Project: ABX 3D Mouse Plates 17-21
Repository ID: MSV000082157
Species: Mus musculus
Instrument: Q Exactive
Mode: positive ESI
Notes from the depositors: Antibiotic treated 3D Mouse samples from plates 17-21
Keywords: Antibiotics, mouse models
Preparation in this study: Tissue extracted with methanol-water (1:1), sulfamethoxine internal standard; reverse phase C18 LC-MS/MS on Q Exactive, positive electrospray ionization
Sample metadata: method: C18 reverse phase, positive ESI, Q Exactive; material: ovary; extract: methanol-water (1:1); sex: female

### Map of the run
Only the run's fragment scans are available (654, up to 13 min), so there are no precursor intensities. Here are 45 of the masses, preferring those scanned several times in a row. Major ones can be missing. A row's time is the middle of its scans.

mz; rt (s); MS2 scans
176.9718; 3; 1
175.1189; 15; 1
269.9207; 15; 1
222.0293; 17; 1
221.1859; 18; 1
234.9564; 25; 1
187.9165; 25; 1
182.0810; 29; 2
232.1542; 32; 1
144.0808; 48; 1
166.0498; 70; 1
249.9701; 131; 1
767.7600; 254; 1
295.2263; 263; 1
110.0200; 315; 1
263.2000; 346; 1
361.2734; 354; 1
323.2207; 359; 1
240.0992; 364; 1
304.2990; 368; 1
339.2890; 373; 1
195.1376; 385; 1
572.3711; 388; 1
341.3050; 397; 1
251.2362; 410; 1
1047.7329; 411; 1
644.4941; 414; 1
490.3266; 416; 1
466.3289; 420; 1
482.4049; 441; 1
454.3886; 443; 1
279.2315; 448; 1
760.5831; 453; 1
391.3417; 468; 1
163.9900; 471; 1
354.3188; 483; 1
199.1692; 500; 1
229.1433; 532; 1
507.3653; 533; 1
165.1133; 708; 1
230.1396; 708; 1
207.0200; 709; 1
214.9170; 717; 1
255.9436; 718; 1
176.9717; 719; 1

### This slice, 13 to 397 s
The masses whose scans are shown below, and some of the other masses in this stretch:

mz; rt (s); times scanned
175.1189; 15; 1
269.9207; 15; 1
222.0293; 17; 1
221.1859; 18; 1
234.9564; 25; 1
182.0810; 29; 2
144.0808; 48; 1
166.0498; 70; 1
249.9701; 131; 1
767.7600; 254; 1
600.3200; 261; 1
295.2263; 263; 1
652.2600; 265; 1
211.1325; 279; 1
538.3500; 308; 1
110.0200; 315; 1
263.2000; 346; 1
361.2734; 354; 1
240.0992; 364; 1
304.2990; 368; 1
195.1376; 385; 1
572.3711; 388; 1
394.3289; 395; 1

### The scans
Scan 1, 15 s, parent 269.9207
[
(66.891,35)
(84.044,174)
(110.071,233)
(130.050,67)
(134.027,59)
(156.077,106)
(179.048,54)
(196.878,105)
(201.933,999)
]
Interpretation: No annotation.

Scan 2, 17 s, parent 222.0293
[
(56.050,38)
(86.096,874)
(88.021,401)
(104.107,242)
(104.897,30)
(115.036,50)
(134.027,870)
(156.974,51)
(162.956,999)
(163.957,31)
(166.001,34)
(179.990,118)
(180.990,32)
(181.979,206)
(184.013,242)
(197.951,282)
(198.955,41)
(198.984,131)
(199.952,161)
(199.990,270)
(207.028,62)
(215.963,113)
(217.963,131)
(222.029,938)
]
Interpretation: Tentatively Phosphocholine, C[N+](C)(C)CCOP(=O)([O-])O (C5H14NO4P, [M+K]+).

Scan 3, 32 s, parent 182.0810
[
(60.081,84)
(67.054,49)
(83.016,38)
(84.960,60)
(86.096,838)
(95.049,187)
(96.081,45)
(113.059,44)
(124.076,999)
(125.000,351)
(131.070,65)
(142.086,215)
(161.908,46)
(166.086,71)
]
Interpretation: Composition C9H12NO3+; not identified further. Confidence 1.00.
Fragment ions:
  67.054 C5H7+
  95.049 C6H7O+
  96.081 C6H10N+
  113.059 C6H9O2+
  124.076 C7H10NO+

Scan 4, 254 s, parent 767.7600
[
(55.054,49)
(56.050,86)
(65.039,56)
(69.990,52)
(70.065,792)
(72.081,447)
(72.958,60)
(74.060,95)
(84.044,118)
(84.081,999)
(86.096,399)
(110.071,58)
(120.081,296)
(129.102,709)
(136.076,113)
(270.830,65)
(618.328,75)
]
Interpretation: Fragments with one fitting formula: 136.076 C8H10NO+, 129.102 C6H13N2O+, 120.081 C8H10N+, 110.071 C5H8N3+, 86.096 C5H12N+, 84.081 C5H10N+, 84.044 C4H6NO+, 74.060 C3H8NO+, 72.081 C4H10N+, 70.065 C4H8N+, 65.039 C5H5+, 56.050 C3H6N+. Often a marker: 120.081 (phenylalanine immonium), 86.096 (leucine or isoleucine immonium), 84.081 (lysine or pipecolate immonium); isomers are possible.

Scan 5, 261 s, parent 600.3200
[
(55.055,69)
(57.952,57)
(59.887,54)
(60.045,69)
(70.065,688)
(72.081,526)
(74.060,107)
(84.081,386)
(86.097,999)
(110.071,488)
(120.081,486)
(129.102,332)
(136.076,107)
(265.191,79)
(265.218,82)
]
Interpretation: Fragments with one fitting formula: 136.076 C8H10NO+, 129.102 C6H13N2O+, 120.081 C8H10N+, 110.071 C5H8N3+, 86.097 C5H12N+, 84.081 C5H10N+, 74.060 C3H8NO+, 72.081 C4H10N+, 70.065 C4H8N+, 60.045 C2H6NO+, 55.055 C4H7+. Often a marker: 120.081 (phenylalanine immonium), 110.071 (histidine immonium), 86.097 (leucine or isoleucine immonium); isomers are possible.

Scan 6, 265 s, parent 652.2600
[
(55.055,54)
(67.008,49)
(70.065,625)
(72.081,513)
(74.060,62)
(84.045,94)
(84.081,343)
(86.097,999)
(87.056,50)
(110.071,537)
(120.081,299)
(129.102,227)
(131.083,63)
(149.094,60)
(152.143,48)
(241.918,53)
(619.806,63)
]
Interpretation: Fragments with one fitting formula: 129.102 C6H13N2O+, 120.081 C8H10N+, 110.071 C5H8N3+, 87.056 C3H7N2O+, 86.097 C5H12N+, 84.081 C5H10N+, 84.045 C4H6NO+, 74.060 C3H8NO+, 72.081 C4H10N+, 70.065 C4H8N+, 55.055 C4H7+. Often a marker: 120.081 (phenylalanine immonium), 110.071 (histidine immonium), 86.097 (leucine or isoleucine immonium); isomers are possible.

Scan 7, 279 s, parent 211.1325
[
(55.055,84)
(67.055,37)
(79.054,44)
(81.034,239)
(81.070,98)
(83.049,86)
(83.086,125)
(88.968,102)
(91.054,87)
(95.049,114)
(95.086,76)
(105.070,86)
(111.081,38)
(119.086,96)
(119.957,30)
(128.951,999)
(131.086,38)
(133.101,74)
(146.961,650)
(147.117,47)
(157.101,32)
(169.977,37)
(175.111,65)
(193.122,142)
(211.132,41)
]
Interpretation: Likely formula C12H18O3 ([M+H]+, ion C12H19O3+). Some main peaks are unassigned, so the spectrum may be mixed.

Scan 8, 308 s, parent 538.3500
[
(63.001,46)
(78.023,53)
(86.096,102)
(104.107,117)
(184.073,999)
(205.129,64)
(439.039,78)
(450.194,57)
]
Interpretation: Probably LPC 18:1;O, C26H52NO8P, as [M+H]+. Confidence 0.87.
Fragment ions:
  86.096 C5H12N+
  104.107 C5H14NO+
  184.073 C5H15NO4P+

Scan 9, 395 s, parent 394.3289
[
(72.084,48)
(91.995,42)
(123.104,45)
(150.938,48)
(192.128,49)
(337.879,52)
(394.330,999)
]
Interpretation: Ion formula probably C22H45NNaO3+. Another ion of the same compound would help confirm this.

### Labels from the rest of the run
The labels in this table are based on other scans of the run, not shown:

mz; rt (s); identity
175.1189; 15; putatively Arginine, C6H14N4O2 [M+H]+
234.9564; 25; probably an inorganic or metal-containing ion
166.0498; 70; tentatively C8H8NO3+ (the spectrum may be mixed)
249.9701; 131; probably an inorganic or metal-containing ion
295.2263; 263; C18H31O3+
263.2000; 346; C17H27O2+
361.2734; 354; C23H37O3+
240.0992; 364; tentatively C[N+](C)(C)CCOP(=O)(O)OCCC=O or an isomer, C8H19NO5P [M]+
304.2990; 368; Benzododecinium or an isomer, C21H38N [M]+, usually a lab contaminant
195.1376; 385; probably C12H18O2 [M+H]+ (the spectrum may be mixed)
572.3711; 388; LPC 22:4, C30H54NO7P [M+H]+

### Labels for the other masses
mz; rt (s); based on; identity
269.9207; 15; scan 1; no label
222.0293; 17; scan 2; tentatively Phosphocholine, C5H14NO4P [M+K]+
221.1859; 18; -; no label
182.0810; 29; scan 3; C9H12NO3+
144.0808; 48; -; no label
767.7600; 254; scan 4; no label
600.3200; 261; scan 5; no label
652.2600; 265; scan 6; no label
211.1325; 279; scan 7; probably C12H18O3 [M+H]+ (the spectrum may be mixed)
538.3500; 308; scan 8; likely LPC 18:1;O, C26H52NO8P [M+H]+
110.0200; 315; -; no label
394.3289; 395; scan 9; tentatively C22H45NNaO3+